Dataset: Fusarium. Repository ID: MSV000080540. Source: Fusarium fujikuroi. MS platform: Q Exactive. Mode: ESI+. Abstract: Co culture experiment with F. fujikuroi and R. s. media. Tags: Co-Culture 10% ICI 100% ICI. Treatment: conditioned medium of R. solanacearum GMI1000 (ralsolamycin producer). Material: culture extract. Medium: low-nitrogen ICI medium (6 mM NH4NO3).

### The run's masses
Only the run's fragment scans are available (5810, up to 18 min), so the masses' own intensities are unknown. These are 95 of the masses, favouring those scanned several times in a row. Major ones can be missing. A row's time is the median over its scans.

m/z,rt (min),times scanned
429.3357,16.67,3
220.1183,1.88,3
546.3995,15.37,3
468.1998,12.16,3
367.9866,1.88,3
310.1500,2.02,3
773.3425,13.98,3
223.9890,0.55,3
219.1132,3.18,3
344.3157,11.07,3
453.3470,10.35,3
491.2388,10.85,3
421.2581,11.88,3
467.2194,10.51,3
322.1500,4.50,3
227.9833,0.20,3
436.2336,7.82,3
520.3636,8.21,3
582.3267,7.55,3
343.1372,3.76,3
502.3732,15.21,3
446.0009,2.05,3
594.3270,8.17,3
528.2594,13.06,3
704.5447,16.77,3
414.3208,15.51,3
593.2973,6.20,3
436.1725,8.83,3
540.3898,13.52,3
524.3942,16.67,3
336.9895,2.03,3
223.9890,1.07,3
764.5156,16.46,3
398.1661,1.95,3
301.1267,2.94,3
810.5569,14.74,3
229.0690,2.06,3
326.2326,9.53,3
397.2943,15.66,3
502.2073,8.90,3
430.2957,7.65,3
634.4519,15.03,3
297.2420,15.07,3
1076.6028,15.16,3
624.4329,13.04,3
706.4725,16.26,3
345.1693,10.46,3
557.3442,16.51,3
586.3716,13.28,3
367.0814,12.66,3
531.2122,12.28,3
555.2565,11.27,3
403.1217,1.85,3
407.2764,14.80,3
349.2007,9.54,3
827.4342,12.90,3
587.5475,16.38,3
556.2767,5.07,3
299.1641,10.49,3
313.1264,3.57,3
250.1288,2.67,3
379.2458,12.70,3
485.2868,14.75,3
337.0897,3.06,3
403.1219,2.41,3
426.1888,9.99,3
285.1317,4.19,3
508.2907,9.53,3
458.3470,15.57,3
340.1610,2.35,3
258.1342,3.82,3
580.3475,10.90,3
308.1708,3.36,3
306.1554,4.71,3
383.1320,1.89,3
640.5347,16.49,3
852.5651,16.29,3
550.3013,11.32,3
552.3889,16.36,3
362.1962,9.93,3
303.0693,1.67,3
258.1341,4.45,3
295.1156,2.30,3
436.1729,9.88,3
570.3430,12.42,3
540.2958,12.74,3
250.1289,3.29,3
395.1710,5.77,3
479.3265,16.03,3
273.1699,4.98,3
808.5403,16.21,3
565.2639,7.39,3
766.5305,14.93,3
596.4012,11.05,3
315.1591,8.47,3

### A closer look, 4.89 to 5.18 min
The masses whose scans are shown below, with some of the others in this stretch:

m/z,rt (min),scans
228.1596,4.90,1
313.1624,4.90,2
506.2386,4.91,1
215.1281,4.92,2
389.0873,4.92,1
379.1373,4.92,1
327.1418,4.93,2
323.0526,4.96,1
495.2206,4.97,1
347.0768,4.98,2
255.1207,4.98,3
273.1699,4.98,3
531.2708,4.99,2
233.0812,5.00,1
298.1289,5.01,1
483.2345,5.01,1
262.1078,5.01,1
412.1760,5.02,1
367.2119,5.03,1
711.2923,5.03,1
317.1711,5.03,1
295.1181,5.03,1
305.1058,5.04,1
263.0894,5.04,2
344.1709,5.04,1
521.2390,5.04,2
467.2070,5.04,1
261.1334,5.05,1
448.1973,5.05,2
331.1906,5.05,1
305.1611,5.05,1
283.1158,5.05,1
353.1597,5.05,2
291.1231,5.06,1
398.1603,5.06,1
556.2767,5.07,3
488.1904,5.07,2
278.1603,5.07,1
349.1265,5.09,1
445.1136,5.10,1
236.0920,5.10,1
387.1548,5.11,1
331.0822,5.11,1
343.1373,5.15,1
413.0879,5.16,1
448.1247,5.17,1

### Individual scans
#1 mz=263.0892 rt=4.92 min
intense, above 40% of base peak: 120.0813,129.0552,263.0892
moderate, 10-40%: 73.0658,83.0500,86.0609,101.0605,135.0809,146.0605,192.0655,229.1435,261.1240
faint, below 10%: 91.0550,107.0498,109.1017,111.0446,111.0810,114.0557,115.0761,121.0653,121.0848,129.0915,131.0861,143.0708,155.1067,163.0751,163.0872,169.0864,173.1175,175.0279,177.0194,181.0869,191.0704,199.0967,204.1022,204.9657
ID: Small ions: 143.0708 C7H11O3+, 131.0861 C10H11+, 129.0915 C7H13O2+, 129.0552 C6H9O3+, 120.0813 C8H10N+, 115.0761 C6H11O2+, 114.0557 C5H8NO2+, 111.0810 C7H11O+, 111.0446 C6H7O2+, 109.1017 C8H13+, 107.0498 C7H7O+, 101.0605 C5H9O2+, 91.0550 C7H7+, 86.0609 C4H8NO+, 83.0500 C5H7O+, 73.0658 C4H9O+. Often a marker: 120.0813 (phenylalanine immonium); isomers are possible. Formula: undetermined. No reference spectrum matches.

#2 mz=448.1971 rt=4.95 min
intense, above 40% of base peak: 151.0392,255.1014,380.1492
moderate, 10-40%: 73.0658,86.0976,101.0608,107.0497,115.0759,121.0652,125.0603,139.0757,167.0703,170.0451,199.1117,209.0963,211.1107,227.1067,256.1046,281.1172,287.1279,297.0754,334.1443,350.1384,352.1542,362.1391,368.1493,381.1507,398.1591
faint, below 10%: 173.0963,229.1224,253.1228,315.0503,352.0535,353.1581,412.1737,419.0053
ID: Likely formula C23H29NO8 ([M+H]+, ion C23H30NO8+). This scan alone may not settle the call. Confidence 0.77.
Fragment ions:
73.0658 C4H9O+
86.0976 C5H12N+
101.0608 C5H9O2+
107.0497 C7H7O+
115.0759 C6H11O2+
125.0603 C7H9O2+
139.0757 C8H11O2+
151.0392 C8H7O3+
167.0703 C9H11O3+
170.0451 C7H8NO4+
173.0963 C12H13O+
199.1117 C14H15O+
209.0963 C15H13O+
227.1067 C15H15O2+
229.1224 C15H17O2+
253.1228 C17H17O2+
255.1014 C16H15O3+
281.1172 C18H17O3+
287.1279 C17H19O4+
334.1443 C21H20NO3+
350.1384 C21H20NO4+
352.1542 C21H22NO4+
362.1391 C22H20NO4+
368.1493 C21H22NO5+
380.1492 C22H22NO5+
398.1591 C22H24NO6+

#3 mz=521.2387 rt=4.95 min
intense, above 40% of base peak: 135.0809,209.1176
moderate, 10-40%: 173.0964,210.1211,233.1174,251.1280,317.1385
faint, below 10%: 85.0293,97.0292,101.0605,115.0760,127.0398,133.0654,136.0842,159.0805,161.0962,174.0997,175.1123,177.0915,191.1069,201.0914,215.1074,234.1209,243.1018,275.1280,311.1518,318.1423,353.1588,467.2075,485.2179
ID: Likely formula C27H36O10 ([M+H]+, ion C27H37O10+). Confidence 0.93.
Fragment ions:
85.0293 C4H5O2+
97.0292 C5H5O2+
133.0654 C9H9O+
159.0805 C11H11O+
161.0962 C11H13O+
173.0964 C12H13O+
191.1069 C12H15O2+
201.0914 C13H13O2+
209.1176 C12H17O3+
233.1174 C14H17O3+
243.1018 C15H15O3+
251.1280 C14H19O4+
275.1280 C16H19O4+
317.1385 C18H21O5+
353.1588 C18H25O7+

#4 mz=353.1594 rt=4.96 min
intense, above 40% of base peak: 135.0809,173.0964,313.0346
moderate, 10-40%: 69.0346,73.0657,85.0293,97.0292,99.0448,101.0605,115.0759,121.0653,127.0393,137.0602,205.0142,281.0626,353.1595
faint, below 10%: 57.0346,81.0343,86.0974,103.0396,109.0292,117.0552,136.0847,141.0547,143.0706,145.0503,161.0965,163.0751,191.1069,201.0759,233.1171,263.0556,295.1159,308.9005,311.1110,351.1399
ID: Best ion formula, uncertain: C18H25O7+. Confidence 0.77.
Fragment ions:
57.0346 C3H5O+
69.0346 C4H5O+
73.0657 C4H9O+
81.0343 C5H5O+
85.0293 C4H5O2+
97.0292 C5H5O2+
99.0448 C5H7O2+
101.0605 C5H9O2+
103.0396 C4H7O3+
109.0292 C6H5O2+
115.0759 C6H11O2+
117.0552 C5H9O3+
127.0393 C6H7O3+
137.0602 C8H9O2+
141.0547 C7H9O3+
143.0706 C7H11O3+
145.0503 C6H9O4+
161.0965 C11H13O+
163.0751 C10H11O2+
173.0964 C12H13O+
191.1069 C12H15O2+
201.0759 C9H13O5+
233.1171 C14H17O3+
353.1595 precursor

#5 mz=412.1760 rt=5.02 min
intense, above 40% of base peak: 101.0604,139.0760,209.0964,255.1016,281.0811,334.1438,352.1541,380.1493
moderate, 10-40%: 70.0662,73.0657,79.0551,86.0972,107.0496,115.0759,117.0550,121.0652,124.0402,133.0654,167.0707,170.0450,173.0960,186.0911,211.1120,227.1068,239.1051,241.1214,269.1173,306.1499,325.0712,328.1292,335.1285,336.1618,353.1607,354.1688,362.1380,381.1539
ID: Likely metal adduct ion. Confidence 0.51.

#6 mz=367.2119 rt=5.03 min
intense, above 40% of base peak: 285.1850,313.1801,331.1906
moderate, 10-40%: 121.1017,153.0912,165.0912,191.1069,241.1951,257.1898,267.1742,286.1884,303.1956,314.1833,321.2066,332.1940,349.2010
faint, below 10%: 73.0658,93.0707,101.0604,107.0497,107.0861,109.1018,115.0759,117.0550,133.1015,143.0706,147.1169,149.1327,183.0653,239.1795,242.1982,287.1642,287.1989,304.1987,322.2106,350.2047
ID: Likely formula C20H30O6 ([M+H]+, ion C20H31O6+). Confidence 0.87.
Fragment ions:
73.0658 C4H9O+
93.0707 C7H9+
101.0604 C5H9O2+
107.0497 C7H7O+
107.0861 C8H11+
109.1018 C8H13+
115.0759 C6H11O2+
117.0550 C5H9O3+
121.1017 C9H13+
133.1015 C10H13+
143.0706 C7H11O3+
147.1169 C11H15+
149.1327 C11H17+
153.0912 C9H13O2+
165.0912 C10H13O2+
183.0653 C9H11O4+
191.1069 C12H15O2+
239.1795 C18H23+
241.1951 C18H25+
257.1898 C18H25O+
267.1742 C19H23O+
285.1850 C19H25O2+
287.1642 C18H23O3+
303.1956 C19H27O3+
313.1801 C20H25O3+
321.2066 C19H29O4+
331.1906 C20H27O4+
349.2010 C20H29O5+

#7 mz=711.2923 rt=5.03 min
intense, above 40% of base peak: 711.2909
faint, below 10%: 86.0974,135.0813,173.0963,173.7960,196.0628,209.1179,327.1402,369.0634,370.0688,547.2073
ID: Candidate ion formulas, none certain: C28H47N4O17+, score 0.61. Top candidate: [M+H]+ of C28H46N4O17. Assuming C28H47N4O17+: fragment formulas: 547.2073 C25H31N4O10+, 370.0688 C17H12N3O7+, 209.1179 C12H17O3+, 173.0963 C12H13O+, 86.0974 C5H12N+. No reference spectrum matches.

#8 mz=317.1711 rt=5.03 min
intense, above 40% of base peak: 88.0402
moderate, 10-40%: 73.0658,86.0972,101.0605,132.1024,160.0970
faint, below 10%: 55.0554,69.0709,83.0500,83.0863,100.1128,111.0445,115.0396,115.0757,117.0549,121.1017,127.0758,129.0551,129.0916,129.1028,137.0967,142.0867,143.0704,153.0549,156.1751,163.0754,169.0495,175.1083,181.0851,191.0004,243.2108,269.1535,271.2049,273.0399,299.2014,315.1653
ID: Small ions: 132.1024 C6H14NO2+, 129.1028 C6H13N2O+, 115.0757 C6H11O2+, 111.0445 C6H7O2+, 101.0605 C5H9O2+, 88.0402 C3H6NO2+, 86.0972 C5H12N+, 73.0658 C4H9O+. Often a marker: 86.0972 (leucine or isoleucine immonium); isomers are possible. Candidate ion formulas, none certain: C14H25N2O6+, score 0.31. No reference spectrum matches.

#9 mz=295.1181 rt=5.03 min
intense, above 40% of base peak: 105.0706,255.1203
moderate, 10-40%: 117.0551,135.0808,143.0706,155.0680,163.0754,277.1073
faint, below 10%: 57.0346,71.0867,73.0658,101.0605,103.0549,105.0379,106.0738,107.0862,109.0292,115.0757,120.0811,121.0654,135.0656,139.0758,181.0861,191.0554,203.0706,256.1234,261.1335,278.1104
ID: Best ion formula, uncertain: C15H19O6+. This ion alone may not settle the call. Confidence 0.65.
Fragment ions:
57.0346 C3H5O+
101.0605 C5H9O2+
105.0706 C8H9+
107.0862 C8H11+
115.0757 C6H11O2+
117.0551 C5H9O3+
139.0758 C8H11O2+
143.0706 C7H11O3+
163.0754 C10H11O2+
181.0861 C10H13O3+
203.0706 C12H11O3+
277.1073 C15H17O5+

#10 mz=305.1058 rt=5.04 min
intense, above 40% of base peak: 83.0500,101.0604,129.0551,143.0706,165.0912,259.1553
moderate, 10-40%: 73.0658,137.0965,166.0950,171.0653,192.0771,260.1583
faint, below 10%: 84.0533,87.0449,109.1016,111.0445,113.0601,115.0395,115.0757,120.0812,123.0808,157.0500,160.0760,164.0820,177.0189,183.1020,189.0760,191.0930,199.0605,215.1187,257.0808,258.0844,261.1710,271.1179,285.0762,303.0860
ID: Small ions: 129.0551 C6H9O3+, 120.0812 C8H10N+, 115.0757 C6H11O2+, 111.0445 C6H7O2+, 109.1016 C8H13+, 101.0604 C5H9O2+, 83.0500 C5H7O+, 73.0658 C4H9O+. Candidate ion formulas, none certain: C13H21O6S+, score 0.09. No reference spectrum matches.

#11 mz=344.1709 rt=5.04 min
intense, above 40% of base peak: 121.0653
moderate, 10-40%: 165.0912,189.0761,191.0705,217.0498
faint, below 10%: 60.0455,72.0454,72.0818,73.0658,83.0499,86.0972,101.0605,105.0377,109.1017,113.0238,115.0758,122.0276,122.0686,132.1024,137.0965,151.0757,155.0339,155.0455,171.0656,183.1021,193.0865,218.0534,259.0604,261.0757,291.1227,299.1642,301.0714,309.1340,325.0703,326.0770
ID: Candidate ion formulas, none certain: C16H26NO7+, score 0.53. Assuming C16H26NO7+: assigned ions: 291.1227 C16H19O5+, 189.0761 C8H13O5+, 183.1021 C10H15O3+, 165.0912 C10H13O2+, 155.0339 C7H7O4+, 137.0965 C9H13O+, 101.0605 C5H9O2+. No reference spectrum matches.

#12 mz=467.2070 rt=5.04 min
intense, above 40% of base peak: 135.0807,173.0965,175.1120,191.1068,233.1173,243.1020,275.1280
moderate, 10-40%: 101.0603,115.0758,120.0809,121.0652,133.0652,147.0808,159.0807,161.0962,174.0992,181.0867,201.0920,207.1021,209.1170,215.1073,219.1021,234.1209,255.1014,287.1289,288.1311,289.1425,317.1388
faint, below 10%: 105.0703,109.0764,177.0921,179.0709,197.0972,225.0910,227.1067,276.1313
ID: Candidate ion formulas, none certain: C27H31O7+, score 0.76; C19H35N2O9S+, score 0.11. Assuming C27H31O7+: assigned ions: 317.1388 C18H21O5+, 287.1289 C17H19O4+, 275.1280 C16H19O4+, 255.1014 C16H15O3+, 243.1020 C15H15O3+, 233.1173 C14H17O3+, 227.1067 C15H15O2+, 225.0910 C15H13O2+, 219.1021 C13H15O3+, 215.1073 C14H15O2+, 209.1170 C12H17O3+, 207.1021 C12H15O3+, 201.0920 C13H13O2+, 197.0972 C14H13O+, 191.1068 C12H15O2+, 181.0867 C10H13O3+, 179.0709 C10H11O3+, 177.0921 C11H13O2+, 175.1120 C12H15O+, 173.0965 C12H13O+, 161.0962 C11H13O+, 159.0807 C11H11O+, 147.0808 C10H11O+, 133.0652 C9H9O+, 115.0758 C6H11O2+, 105.0703 C8H9+, 101.0603 C5H9O2+. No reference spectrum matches.

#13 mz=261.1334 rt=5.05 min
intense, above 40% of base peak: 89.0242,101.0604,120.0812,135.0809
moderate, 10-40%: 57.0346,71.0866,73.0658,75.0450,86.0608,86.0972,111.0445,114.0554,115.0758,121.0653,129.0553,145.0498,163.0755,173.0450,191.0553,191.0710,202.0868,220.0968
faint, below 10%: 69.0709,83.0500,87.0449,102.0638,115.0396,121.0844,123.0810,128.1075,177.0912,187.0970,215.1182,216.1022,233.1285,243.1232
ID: Precursor loses C6H10O4 to 115.0758. Small ions: 129.0553 C6H9O3+, 128.1075 C7H14NO+, 123.0810 C8H11O+, 120.0812 C8H10N+, 115.0758 C6H11O2+, 115.0396 C5H7O3+, 114.0554 C5H8NO2+, 111.0445 C6H7O2+, 101.0604 C5H9O2+, 89.0242 C3H5O3+, 87.0449 C4H7O2+, 86.0972 C5H12N+, 86.0608 C4H8NO+, 83.0500 C5H7O+, 75.0450 C3H7O2+, 73.0658 C4H9O+, 71.0866 C5H11+, 69.0709 C5H9+. Often a marker: 120.0812 (phenylalanine immonium), 86.0972 (leucine or isoleucine immonium); isomers are possible. Formula: undetermined. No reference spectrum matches.

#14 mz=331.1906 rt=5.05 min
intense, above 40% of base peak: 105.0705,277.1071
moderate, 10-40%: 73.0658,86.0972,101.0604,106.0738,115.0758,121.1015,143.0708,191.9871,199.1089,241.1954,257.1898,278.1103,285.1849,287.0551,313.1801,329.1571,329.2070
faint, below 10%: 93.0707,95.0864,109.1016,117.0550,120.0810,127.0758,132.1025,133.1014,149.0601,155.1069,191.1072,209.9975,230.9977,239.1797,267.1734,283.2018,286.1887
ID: Precursor loses H2O to 313.1801. Small ions: 143.0708 C7H11O3+, 133.1014 C10H13+, 132.1025 C6H14NO2+, 127.0758 C7H11O2+, 121.1015 C9H13+, 120.0810 C8H10N+, 117.0550 C5H9O3+, 115.0758 C6H11O2+, 109.1016 C8H13+, 105.0705 C8H9+, 101.0604 C5H9O2+, 95.0864 C7H11+, 93.0707 C7H9+, 86.0972 C5H12N+, 73.0658 C4H9O+. Often a marker: 86.0972 (leucine or isoleucine immonium); isomers are possible. Formula: undetermined. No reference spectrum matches.

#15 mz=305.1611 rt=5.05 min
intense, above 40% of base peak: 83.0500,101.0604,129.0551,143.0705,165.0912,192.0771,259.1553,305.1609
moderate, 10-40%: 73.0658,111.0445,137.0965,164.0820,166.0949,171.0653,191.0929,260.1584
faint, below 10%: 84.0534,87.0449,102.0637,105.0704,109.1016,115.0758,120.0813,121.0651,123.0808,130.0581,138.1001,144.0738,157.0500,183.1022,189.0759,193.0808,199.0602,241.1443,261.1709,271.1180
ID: Candidate ion formulas, none certain: C15H21N4O3+, score 0.82. Top candidate: [M+H]+ of C15H20N4O3. Assuming C15H21N4O3+: peaks explained: 261.1709 C14H21N4O+, 259.1553 C14H19N4O+, 192.0771 C9H10N3O2+, 191.0929 C9H11N4O+, 183.1022 C10H15O3+, 165.0912 C10H13O2+, 164.0820 C8H10N3O+, 143.0705 C7H11O3+, 137.0965 C9H13O+, 129.0551 C6H9O3+, 120.0813 C8H10N+, 115.0758 C6H11O2+, 111.0445 C6H7O2+, 109.1016 C8H13+, 101.0604 C5H9O2+, 83.0500 C5H7O+, 73.0658 C4H9O+. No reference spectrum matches.

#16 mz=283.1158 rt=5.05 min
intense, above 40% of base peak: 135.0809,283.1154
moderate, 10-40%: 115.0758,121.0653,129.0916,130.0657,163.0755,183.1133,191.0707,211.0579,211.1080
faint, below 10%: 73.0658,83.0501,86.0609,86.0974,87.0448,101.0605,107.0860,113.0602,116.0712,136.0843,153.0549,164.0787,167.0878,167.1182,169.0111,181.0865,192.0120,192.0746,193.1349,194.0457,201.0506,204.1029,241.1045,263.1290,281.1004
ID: Small ions: 130.0657 C9H8N+, 129.0916 C7H13O2+, 116.0712 C5H10NO2+, 115.0758 C6H11O2+, 113.0602 C6H9O2+, 107.0860 C8H11+, 101.0605 C5H9O2+, 87.0448 C4H7O2+, 86.0974 C5H12N+, 86.0609 C4H8NO+, 83.0501 C5H7O+, 73.0658 C4H9O+. Often a marker: 130.0657 (indole methylene); isomers are possible. Formula: undetermined. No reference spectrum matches.

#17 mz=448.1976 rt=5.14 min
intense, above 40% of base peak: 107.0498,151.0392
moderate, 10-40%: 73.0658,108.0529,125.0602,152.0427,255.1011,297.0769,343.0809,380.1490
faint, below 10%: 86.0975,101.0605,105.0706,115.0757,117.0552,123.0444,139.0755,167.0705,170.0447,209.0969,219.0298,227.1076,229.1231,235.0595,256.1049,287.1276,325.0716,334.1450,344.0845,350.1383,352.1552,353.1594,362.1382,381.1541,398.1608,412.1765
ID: Small ions: 125.0602 C7H9O2+, 117.0552 C5H9O3+, 107.0498 C7H7O+, 105.0706 C8H9+, 101.0605 C5H9O2+, 73.0658 C4H9O+. Formula: undetermined. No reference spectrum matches.

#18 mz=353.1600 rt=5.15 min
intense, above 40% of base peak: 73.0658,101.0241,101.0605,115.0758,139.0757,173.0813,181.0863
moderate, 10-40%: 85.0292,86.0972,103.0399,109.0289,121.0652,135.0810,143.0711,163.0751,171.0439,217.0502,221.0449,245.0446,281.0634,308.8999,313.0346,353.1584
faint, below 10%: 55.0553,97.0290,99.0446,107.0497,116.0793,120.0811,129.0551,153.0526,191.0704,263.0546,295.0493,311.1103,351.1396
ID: Small ions: 143.0711 C7H11O3+, 129.0551 C6H9O3+, 120.0811 C8H10N+, 115.0758 C6H11O2+, 109.0289 C6H5O2+, 107.0497 C7H7O+, 103.0399 C4H7O3+, 101.0605 C5H9O2+, 101.0241 C4H5O3+, 99.0446 C5H7O2+, 97.0290 C5H5O2+, 86.0972 C5H12N+, 85.0292 C4H5O2+, 73.0658 C4H9O+. Formula: undetermined. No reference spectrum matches.

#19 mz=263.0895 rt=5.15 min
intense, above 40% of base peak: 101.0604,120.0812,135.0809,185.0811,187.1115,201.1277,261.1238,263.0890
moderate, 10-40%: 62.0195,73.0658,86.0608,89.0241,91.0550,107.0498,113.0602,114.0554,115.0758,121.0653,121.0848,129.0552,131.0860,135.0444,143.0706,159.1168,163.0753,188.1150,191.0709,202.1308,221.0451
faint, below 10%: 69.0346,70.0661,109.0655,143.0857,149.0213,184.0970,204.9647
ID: Small ions: 159.1168 C12H15+, 131.0860 C10H11+, 129.0552 C6H9O3+, 120.0812 C8H10N+, 115.0758 C6H11O2+, 114.0554 C5H8NO2+, 113.0602 C6H9O2+, 109.0655 C7H9O+, 107.0498 C7H7O+, 101.0604 C5H9O2+, 91.0550 C7H7+, 89.0241 C3H5O3+, 86.0608 C4H8NO+, 73.0658 C4H9O+, 70.0661 C4H8N+. Often a marker: 120.0812 (phenylalanine immonium), 91.0550 (benzyl or tropylium); isomers are possible. Formula: undetermined. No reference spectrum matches.

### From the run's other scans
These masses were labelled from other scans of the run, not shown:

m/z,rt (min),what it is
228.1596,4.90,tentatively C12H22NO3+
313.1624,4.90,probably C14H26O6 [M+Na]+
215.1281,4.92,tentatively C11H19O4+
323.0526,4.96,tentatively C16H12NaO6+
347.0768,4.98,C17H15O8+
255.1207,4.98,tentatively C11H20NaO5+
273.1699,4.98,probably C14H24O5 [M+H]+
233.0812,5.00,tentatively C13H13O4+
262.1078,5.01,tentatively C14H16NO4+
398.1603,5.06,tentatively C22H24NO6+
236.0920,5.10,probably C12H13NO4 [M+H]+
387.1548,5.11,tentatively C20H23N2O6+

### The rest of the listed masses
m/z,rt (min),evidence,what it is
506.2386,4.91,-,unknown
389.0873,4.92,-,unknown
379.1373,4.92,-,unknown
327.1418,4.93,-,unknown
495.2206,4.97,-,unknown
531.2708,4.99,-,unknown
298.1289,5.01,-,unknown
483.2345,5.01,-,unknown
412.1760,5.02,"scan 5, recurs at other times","probably a metal adduct ion (perhaps background, or a peak's tail)"
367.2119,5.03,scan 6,probably C20H30O6 [M+H]+
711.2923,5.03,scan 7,unknown
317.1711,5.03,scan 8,unknown
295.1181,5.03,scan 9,tentatively C15H19O6+
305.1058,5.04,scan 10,unknown
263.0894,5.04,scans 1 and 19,unknown
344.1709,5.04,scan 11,unknown
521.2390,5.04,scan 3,probably C27H36O10 [M+H]+
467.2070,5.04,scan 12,unknown
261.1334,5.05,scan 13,unknown
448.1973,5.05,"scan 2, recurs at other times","probably C23H29NO8 [M+H]+ (perhaps background, or a peak's tail)"
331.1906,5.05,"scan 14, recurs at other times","unknown (perhaps background, or a peak's tail)"
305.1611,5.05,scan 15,unknown
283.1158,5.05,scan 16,unknown
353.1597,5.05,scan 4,tentatively C18H25O7+
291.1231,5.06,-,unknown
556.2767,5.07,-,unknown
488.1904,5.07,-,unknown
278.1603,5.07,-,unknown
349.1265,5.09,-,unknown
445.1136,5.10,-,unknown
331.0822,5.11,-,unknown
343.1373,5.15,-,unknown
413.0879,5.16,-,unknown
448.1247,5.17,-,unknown